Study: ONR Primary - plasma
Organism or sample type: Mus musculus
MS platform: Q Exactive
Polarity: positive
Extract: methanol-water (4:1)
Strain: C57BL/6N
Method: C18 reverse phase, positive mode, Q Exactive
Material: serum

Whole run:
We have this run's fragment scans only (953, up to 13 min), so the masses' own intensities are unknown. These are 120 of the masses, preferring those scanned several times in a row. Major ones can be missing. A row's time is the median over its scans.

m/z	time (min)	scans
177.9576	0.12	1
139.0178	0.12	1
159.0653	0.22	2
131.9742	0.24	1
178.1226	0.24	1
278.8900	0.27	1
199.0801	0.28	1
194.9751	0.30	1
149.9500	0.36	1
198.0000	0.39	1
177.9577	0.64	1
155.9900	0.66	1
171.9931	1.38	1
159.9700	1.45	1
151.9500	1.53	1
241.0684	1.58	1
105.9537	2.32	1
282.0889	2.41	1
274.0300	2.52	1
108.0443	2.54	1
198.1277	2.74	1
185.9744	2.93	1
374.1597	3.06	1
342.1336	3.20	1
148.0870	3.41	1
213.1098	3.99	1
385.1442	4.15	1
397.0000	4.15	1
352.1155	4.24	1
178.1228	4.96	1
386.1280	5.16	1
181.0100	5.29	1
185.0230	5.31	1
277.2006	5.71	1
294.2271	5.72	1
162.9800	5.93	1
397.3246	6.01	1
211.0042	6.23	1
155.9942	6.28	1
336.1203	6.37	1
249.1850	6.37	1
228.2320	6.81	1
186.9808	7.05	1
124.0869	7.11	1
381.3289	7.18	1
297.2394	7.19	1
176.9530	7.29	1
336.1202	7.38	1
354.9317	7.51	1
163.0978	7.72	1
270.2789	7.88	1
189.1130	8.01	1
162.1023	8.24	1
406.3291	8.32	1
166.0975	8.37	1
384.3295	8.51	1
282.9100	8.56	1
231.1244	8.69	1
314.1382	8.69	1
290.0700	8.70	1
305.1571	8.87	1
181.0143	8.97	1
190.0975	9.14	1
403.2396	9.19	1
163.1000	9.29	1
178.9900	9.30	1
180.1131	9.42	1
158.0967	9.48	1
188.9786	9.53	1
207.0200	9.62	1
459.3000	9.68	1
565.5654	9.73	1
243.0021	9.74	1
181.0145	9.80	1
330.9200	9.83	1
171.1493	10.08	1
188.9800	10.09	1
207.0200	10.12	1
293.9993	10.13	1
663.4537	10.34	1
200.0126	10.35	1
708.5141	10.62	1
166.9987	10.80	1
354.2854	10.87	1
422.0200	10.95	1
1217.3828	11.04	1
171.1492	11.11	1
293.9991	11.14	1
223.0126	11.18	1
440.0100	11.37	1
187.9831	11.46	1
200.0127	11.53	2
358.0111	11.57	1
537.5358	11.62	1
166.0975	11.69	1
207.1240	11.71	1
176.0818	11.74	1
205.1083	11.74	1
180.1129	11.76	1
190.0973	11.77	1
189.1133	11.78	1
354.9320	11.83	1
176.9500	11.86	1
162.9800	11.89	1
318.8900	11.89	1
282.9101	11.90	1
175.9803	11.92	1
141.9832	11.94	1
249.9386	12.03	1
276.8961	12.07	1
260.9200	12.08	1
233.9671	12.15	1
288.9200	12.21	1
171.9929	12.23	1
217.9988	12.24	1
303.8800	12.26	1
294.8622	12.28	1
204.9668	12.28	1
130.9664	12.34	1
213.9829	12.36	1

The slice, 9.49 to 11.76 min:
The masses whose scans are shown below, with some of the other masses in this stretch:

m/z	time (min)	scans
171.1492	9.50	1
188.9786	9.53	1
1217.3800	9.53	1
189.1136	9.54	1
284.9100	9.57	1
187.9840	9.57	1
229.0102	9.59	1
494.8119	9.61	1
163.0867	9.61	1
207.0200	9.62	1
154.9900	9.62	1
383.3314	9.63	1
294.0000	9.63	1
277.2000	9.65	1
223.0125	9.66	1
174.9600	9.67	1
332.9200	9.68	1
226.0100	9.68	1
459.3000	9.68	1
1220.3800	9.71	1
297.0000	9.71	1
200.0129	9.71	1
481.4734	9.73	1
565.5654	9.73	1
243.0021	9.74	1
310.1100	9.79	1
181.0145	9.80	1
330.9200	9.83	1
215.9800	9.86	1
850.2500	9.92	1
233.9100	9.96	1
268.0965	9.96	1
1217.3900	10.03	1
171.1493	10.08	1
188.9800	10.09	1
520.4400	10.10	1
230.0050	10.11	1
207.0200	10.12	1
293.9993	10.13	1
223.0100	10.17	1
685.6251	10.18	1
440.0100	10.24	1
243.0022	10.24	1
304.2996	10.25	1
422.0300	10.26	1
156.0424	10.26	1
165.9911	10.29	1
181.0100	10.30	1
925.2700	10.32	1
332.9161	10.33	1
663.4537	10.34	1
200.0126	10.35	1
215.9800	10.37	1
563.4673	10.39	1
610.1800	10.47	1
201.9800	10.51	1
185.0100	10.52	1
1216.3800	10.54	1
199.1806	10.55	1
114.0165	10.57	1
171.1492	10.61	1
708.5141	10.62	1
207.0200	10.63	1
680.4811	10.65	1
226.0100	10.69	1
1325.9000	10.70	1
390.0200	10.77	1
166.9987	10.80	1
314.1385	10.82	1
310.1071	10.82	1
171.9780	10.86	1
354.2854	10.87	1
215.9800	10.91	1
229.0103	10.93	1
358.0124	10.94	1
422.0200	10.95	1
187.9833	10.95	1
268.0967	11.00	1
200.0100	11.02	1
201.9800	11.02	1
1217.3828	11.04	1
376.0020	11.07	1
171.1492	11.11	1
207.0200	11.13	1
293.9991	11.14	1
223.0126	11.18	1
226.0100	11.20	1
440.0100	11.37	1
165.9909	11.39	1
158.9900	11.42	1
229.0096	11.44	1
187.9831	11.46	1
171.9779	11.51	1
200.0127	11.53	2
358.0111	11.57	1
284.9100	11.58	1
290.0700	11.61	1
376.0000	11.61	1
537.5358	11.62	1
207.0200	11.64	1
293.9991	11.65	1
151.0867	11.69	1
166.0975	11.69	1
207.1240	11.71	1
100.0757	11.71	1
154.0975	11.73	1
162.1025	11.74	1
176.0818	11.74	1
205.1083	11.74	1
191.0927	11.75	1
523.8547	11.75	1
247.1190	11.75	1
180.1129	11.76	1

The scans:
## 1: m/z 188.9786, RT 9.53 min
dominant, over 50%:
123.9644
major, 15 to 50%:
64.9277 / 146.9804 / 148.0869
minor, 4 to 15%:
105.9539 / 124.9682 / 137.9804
Likely inorganic or metal-containing ion. Estimated probability 0.80.

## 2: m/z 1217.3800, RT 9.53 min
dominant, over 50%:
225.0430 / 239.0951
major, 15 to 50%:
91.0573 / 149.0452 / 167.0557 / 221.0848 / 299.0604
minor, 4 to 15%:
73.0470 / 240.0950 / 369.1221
Likely siloxane background ion. Estimated probability 0.95.

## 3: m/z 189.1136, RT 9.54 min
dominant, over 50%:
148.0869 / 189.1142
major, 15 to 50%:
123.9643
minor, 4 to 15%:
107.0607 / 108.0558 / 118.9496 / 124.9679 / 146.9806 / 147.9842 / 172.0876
The ion is C10H13N4+. This scan alone may not settle the call. Estimated probability 0.92.
Peak assignments:
  189.1142 C10H13N4+ (precursor)
  172.0876 C10H10N3+
  148.0869 C8H10N3+
  108.0558 C5H6N3+
  107.0607 C6H7N2+

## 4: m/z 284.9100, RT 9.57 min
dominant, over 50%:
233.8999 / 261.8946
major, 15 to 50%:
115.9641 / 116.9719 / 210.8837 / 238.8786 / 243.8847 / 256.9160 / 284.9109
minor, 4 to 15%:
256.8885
Likely inorganic or metal-containing ion. Estimated probability 0.80.

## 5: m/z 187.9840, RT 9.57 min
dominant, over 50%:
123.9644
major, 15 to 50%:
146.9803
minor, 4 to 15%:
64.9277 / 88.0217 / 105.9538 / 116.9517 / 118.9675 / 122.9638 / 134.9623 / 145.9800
Likely inorganic or metal-containing ion. Estimated probability 0.80.

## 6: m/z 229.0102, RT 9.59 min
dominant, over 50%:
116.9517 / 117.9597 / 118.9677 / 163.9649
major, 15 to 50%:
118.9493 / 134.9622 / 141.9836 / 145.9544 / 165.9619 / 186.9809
Likely inorganic or metal-containing ion. Estimated probability 0.80.

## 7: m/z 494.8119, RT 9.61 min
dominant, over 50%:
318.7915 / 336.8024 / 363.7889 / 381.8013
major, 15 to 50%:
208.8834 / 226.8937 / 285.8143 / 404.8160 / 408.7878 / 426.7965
Likely inorganic or metal-containing ion. Estimated probability 0.80.

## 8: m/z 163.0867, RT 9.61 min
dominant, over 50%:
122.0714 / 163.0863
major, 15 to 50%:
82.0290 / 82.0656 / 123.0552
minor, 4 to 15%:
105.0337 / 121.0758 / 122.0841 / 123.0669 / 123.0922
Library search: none. No confident formula. Losses from the precursor: C2H2O to 121.0758.

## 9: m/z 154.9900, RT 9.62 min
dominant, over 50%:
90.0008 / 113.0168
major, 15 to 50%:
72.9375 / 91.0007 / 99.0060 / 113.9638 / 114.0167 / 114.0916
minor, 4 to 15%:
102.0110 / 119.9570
Likely iron adduct ion: FeC4H7N2O+. Estimated probability 0.91.

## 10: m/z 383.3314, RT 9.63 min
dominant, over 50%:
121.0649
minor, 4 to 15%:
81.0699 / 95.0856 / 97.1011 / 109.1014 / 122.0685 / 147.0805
Likely formula C27H42O ([M+H]+, ion C27H43O+). This scan alone may not settle the call. Estimated probability 0.71.
Peak assignments:
  147.0805 C10H11O+
  121.0649 C8H9O+
  109.1014 C8H13+
  97.1011 C7H13+
  95.0856 C7H11+
  81.0699 C6H9+
Structure candidates for C27H42O [M+H]+, most likely first:
  3,5-cholestadien-7-one, CC(C)CCCC(C)C1CCC2C3C(=O)C=C4C=CCCC4(C)C3CCC12C: 0.17
  CC(C)CCCC(C)C1CCC2C3=CC=C4CC(=O)CCC4(C)C3CCC21C: 0.14
  not listed: 0.69

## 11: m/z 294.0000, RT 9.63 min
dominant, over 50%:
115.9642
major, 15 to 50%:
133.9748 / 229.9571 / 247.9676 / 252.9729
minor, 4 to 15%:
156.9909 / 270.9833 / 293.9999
Likely inorganic or metal-containing ion. Estimated probability 0.80.

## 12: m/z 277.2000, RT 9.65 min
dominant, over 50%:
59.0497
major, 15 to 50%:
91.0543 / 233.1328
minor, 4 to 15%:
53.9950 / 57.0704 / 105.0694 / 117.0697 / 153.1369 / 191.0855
Likely formula C14H28O5 ([M+H]+, ion C14H29O5+). Estimated probability 0.75.
Peak assignments:
  117.0697 C9H9+
  105.0694 C8H9+
  91.0543 C7H7+
  59.0497 C3H7O+
  57.0704 C4H9+

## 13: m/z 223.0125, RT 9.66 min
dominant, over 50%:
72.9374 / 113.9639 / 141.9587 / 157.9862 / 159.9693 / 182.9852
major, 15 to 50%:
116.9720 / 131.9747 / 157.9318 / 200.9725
Likely inorganic or metal-containing ion. Estimated probability 0.80.

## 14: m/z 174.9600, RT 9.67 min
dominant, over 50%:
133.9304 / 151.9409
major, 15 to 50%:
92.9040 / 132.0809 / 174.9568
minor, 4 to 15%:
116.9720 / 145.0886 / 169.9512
Likely inorganic or metal-containing ion. This scan alone may not settle the call. Estimated probability 0.78.

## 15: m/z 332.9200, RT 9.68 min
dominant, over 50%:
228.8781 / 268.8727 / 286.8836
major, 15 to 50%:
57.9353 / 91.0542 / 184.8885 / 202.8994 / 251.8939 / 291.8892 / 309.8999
Likely inorganic or metal-containing ion. Estimated probability 0.80.

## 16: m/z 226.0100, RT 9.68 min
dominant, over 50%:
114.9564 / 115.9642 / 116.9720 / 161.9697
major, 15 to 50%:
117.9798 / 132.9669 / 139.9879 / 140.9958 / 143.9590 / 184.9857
Likely inorganic or metal-containing ion. Estimated probability 0.80.

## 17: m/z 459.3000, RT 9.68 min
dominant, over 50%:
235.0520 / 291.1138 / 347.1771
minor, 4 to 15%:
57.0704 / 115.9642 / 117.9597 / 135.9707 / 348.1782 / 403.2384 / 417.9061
Likely formula C28H43O3P ([M+H]+, ion C28H44O3P+). Estimated probability 0.89. Class: Benzene and substituted derivatives.
Peak assignments:
  403.2384 C24H36O3P+
  347.1771 C20H28O3P+
  291.1138 C16H20O3P+
  235.0520 C12H12O3P+
  57.0704 C4H9+
Structure candidates for C28H43O3P [M+H]+, most likely first:
  bis(2,4-ditert-butylphenyl) hydrogen phosphite, CC(C)(C)c1ccc(OP(O)Oc2ccc(C(C)(C)C)cc2C(C)(C)C)c(C(C)(C)C)c1: 0.30
  bis(3,5-ditert-butylphenyl) hydrogen phosphite, CC(C)(C)c1cc(OP(O)Oc2cc(C(C)(C)C)cc(C(C)(C)C)c2)cc(C(C)(C)C)c1: 0.03
  bis(3,4-ditert-butylphenyl) hydrogen phosphite, CC(C)(C)c1ccc(OP(O)Oc2ccc(C(C)(C)C)c(C(C)(C)C)c2)cc1C(C)(C)C: 0.03
  not listed: 0.64

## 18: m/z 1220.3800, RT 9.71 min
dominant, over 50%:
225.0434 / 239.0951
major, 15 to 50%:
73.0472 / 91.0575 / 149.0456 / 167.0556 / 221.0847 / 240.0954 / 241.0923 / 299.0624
Likely siloxane background ion. Estimated probability 0.95.

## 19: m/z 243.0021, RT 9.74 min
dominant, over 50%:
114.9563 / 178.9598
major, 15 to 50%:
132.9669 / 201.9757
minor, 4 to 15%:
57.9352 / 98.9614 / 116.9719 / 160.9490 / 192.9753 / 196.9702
Likely inorganic or metal-containing ion. Estimated probability 0.80.

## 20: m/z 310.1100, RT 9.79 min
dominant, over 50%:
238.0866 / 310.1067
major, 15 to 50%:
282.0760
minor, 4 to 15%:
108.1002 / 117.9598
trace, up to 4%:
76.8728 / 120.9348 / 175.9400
Likely formula C18H15NO4 ([M+H]+, ion C18H16NO4+). Estimated probability 0.82.
Peak assignments:
  310.1067 C18H16NO4+ (precursor)
  282.0760 C16H12NO4+
  238.0866 C15H12NO2+
Structure candidates for C18H15NO4 [M+H]+, most likely first:
  ethyl 4-(1,3-dioxo-4H-isoquinolin-2-yl)benzoate, CCOC(=O)c1ccc(N2C(=O)Cc3ccccc3C2=O)cc1: 0.11
  ethyl 2-(4-hydroxyphenyl)-4-oxoquinoline-1-carboxylate, CCOC(=O)n1c(-c2ccc(O)cc2)cc(=O)c2ccccc21: 0.07
  not listed: 0.82

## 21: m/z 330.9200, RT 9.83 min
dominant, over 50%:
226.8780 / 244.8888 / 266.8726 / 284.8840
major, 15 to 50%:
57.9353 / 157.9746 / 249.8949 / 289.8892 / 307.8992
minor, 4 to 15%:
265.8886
Likely inorganic or metal-containing ion. Estimated probability 0.80.

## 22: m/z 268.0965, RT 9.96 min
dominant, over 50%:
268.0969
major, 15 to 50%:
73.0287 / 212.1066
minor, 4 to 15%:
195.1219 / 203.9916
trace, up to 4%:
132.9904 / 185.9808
Best ion formula, uncertain: C16H14NO3+. This spectrum alone may not be enough to confirm it. Estimated probability 0.59.
Peak assignments:
  268.0969 C16H14NO3+ (precursor)
  212.1066 C14H14NO+
  73.0287 C3H5O2+

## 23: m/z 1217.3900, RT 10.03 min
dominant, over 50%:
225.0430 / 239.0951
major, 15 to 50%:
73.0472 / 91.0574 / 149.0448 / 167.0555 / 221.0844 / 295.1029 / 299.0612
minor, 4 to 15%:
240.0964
Likely siloxane background ion. Estimated probability 0.95.

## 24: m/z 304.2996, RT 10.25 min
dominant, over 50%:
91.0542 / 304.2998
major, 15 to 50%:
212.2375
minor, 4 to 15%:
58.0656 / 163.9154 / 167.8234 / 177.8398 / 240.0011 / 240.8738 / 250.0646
Tentatively Benzododecinium, CCCCCCCCCCCC[N+](C)(C)Cc1ccccc1 or a related isomer (C21H38N, [M]+). This spectrum alone may not be enough to confirm it. Estimated probability 0.55.
Peak assignments:
  304.2998 C21H38N+ (precursor)
  212.2375 C14H30N+
  91.0542 C7H7+
  58.0656 C3H8N+

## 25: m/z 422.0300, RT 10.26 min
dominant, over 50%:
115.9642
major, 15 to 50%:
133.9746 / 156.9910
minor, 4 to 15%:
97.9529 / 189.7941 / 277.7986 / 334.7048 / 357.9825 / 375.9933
Likely inorganic or metal-containing ion. Estimated probability 0.80.

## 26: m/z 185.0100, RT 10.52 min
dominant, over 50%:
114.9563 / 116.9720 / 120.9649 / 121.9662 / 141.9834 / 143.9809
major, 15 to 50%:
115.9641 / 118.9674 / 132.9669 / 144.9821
Likely inorganic or metal-containing ion. Estimated probability 0.80.

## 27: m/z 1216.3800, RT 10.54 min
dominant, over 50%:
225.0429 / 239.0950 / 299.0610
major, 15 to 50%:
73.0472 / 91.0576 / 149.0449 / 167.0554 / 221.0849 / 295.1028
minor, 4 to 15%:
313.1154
Likely siloxane background ion. Estimated probability 0.95.

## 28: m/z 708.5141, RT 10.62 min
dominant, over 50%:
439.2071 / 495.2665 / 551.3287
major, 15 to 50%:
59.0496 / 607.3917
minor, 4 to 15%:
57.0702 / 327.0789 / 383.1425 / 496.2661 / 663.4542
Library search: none. No confident formula. Losses from the precursor: C2H7N to 663.4542.

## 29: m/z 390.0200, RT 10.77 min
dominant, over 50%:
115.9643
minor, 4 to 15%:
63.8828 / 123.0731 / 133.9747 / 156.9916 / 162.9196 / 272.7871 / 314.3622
Likely inorganic or metal-containing ion. Estimated probability 0.80.

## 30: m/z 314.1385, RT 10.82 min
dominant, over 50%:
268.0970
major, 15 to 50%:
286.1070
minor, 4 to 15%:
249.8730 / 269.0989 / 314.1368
[M+H]+ of C18H19NO4; probably Coumarin 314, CCOC(=O)c1cc2cc3c4c(c2oc1=O)CCCN4CCC3 or a near isomer. Estimated probability 0.89. Class: Coumarins and derivatives.
Peak assignments:
  314.1368 C18H20NO4+ (precursor)
  286.1070 C16H16NO4+
  268.0970 C16H14NO3+
Structure candidates for C18H19NO4 [M+H]+, most likely first:
  Coumarin 314, CCOC(=O)c1cc2cc3c4c(c2oc1=O)CCCN4CCC3: 0.43
  not listed: 0.57

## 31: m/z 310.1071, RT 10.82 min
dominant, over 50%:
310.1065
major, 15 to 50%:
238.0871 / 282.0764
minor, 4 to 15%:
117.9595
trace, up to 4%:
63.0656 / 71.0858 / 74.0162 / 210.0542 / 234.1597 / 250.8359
Best ion formula, uncertain: C18H16NO4+. Estimated probability 0.82.
Peak assignments:
  310.1065 C18H16NO4+ (precursor)
  282.0764 C16H12NO4+
  238.0871 C15H12NO2+
  210.0542 C13H8NO2+

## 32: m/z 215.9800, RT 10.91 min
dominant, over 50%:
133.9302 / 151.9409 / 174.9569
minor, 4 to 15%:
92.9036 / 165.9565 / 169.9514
Likely inorganic or metal-containing ion. Estimated probability 0.80.

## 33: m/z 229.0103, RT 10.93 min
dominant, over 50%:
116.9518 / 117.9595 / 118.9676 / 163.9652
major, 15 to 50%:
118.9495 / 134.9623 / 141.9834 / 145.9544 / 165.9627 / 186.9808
Likely inorganic or metal-containing ion. Estimated probability 0.80.

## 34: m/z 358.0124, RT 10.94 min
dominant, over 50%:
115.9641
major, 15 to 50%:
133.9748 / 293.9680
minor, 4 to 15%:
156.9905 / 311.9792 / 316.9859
Likely inorganic or metal-containing ion. Estimated probability 0.80.

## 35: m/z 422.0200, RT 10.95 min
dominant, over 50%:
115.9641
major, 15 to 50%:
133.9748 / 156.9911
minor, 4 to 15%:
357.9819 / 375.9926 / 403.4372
Likely inorganic or metal-containing ion. Estimated probability 0.80.

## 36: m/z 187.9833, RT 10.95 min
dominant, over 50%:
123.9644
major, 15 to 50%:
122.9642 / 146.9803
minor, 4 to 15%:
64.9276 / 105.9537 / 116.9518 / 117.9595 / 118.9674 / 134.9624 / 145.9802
Likely inorganic or metal-containing ion. Estimated probability 0.80.

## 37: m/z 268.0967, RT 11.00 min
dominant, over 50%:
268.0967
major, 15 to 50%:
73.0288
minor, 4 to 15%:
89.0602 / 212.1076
Likely formula C16H13NO3 ([M+H]+, ion C16H14NO3+). Estimated probability 0.88.
Peak assignments:
  268.0967 C16H14NO3+ (precursor)
  212.1076 C14H14NO+
  73.0288 C3H5O2+
Structure candidates for C16H13NO3 [M+H]+, most likely first:
  3-[(9H-fluoren-9-ylideneamino)oxy]propanoic acid, O=C(O)CCON=C1c2ccccc2-c2ccccc21: 0.38
  not listed: 0.62

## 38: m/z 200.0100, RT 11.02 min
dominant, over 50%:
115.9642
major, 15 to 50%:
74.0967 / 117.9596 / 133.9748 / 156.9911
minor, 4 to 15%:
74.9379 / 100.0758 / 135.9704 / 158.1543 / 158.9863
Likely inorganic or metal-containing ion. Estimated probability 0.80.

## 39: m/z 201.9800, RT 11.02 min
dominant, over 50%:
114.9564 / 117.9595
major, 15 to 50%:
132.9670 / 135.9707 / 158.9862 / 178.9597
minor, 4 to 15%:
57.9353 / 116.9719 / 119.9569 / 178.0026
Likely inorganic or metal-containing ion. Estimated probability 0.80.

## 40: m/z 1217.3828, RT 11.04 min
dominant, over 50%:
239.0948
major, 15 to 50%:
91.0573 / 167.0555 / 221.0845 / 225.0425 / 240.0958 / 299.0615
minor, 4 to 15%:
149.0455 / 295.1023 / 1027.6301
Likely siloxane background ion. Estimated probability 0.95.

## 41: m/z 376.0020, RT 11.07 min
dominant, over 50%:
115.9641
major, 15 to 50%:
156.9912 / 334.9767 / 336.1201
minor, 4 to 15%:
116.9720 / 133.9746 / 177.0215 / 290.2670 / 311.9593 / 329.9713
Likely inorganic or metal-containing ion. Estimated probability 0.80.

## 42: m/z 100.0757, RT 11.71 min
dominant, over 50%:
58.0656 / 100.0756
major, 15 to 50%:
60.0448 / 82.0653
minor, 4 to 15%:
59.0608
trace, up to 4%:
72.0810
The ion is C5H10NO+. Estimated probability 1.00.
Peak assignments:
  100.0756 C5H10NO+ (precursor)
  82.0653 C5H8N+
  72.0810 C4H10N+
  60.0448 C2H6NO+
  58.0656 C3H8N+

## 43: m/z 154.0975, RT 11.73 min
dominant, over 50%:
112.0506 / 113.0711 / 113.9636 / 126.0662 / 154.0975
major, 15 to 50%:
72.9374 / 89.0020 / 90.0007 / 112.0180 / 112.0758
The ion is C7H12N3O+. Estimated probability 1.00.
Peak assignments:
  154.0975 C7H12N3O+ (precursor)
  126.0662 C5H8N3O+
  113.0711 C5H9N2O+
  112.0758 C6H10NO+
  112.0506 C4H6N3O+

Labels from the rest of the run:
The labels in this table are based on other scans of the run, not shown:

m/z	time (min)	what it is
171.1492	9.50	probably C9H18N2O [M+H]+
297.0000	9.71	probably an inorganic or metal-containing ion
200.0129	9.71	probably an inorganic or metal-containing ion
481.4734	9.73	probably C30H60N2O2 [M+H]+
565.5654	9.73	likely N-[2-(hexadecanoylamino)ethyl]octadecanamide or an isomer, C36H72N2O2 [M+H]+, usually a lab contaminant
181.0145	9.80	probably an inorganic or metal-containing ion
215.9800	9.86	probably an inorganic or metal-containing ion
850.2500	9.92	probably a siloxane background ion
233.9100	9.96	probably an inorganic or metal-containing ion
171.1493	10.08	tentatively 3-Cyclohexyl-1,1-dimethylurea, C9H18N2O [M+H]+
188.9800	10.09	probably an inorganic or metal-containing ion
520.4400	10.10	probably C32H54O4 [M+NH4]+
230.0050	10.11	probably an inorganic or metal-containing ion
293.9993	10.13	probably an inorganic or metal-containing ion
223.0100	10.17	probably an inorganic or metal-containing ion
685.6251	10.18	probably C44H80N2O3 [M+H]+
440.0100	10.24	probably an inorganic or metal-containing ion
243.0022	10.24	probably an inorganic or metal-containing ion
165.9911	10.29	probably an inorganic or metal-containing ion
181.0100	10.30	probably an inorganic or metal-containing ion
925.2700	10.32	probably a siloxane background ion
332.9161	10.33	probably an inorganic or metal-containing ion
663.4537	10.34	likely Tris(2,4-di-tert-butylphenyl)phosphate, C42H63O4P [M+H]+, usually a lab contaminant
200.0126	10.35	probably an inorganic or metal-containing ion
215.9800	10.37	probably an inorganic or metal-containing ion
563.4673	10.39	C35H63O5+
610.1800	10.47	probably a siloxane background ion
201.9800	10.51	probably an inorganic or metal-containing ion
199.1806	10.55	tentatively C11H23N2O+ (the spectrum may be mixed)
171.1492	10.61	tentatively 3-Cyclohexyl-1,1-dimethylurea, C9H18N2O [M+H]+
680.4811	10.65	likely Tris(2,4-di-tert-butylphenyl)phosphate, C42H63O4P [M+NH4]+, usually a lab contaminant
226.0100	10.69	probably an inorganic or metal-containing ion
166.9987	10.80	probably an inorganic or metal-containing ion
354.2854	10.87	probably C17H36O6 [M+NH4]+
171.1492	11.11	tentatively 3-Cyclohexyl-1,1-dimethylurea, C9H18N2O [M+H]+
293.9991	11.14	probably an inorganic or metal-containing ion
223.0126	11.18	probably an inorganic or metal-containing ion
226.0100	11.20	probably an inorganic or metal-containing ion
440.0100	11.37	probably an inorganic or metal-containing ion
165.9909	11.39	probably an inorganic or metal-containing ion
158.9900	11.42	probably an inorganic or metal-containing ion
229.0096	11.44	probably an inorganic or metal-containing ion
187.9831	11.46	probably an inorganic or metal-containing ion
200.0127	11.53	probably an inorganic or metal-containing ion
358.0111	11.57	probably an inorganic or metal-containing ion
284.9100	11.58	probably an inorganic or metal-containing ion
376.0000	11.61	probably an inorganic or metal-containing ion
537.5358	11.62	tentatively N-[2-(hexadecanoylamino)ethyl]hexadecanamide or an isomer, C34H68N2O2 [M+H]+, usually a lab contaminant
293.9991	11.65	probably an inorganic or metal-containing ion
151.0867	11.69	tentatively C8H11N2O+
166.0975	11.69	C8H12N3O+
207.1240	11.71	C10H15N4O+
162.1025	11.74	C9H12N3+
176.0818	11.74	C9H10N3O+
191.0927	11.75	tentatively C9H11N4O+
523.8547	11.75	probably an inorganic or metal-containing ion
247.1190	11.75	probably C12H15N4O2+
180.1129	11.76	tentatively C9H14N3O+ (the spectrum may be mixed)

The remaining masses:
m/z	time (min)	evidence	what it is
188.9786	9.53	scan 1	probably an inorganic or metal-containing ion
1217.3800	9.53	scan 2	probably a siloxane background ion
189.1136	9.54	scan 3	probably C10H13N4+
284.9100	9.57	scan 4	probably an inorganic or metal-containing ion
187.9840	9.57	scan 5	probably an inorganic or metal-containing ion
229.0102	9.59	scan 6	probably an inorganic or metal-containing ion
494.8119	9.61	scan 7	probably an inorganic or metal-containing ion
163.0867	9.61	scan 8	no label
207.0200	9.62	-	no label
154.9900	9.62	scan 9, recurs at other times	probably an iron adduct ion (perhaps background, or a peak's tail)
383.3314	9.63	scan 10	probably C27H42O [M+H]+
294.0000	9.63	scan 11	probably an inorganic or metal-containing ion
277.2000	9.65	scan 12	probably C14H28O5 [M+H]+
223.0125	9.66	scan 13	probably an inorganic or metal-containing ion
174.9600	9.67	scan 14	probably an inorganic or metal-containing ion
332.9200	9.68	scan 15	probably an inorganic or metal-containing ion
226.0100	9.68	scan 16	probably an inorganic or metal-containing ion
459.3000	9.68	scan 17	probably C28H43O3P [M+H]+
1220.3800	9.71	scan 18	probably a siloxane background ion
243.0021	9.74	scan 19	probably an inorganic or metal-containing ion
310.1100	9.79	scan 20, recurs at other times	probably C18H15NO4 [M+H]+ (perhaps background, or a peak's tail)
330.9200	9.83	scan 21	probably an inorganic or metal-containing ion
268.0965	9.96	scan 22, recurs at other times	tentatively C16H14NO3+ (perhaps background, or a peak's tail)
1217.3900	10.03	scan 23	probably a siloxane background ion
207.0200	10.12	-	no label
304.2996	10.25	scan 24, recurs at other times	tentatively Benzododecinium or an isomer, C21H38N [M]+, usually a lab contaminant (perhaps background, or a peak's tail)
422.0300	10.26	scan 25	probably an inorganic or metal-containing ion
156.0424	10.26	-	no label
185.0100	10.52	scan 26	probably an inorganic or metal-containing ion
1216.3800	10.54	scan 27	probably a siloxane background ion
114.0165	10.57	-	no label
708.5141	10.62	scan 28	no label
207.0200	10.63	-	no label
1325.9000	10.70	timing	probably [2M+H]+ of the molecule that gives 680.4811 (likely Tris(2,4-di-tert-butylphenyl)phosphate), usually a lab contaminant
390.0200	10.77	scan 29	probably an inorganic or metal-containing ion
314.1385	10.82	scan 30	likely Coumarin 314 or an isomer, C18H19NO4 [M+H]+, usually a lab contaminant
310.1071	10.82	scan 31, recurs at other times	tentatively C18H16NO4+ (perhaps background, or a peak's tail)
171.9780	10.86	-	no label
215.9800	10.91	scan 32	probably an inorganic or metal-containing ion
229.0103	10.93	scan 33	probably an inorganic or metal-containing ion
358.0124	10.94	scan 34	probably an inorganic or metal-containing ion
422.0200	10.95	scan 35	probably an inorganic or metal-containing ion
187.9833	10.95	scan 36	probably an inorganic or metal-containing ion
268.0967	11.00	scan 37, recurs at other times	probably C16H13NO3 [M+H]+ (perhaps background, or a peak's tail)
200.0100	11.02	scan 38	probably an inorganic or metal-containing ion
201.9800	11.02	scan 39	probably an inorganic or metal-containing ion
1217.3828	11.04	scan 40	probably a siloxane background ion
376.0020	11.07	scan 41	probably an inorganic or metal-containing ion
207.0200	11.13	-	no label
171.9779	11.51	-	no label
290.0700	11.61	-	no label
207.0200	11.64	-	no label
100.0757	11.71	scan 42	C5H10NO+
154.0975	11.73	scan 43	C7H12N3O+
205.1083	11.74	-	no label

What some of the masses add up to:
- At 10.65 min, 2 masses probably come from one molecule, likely Tris(2,4-di-tert-butylphenyl)phosphate (C42H63O4P), usually a lab contaminant: 680.4811 [M+NH4]+ and 1325.9000 [2M+H]+.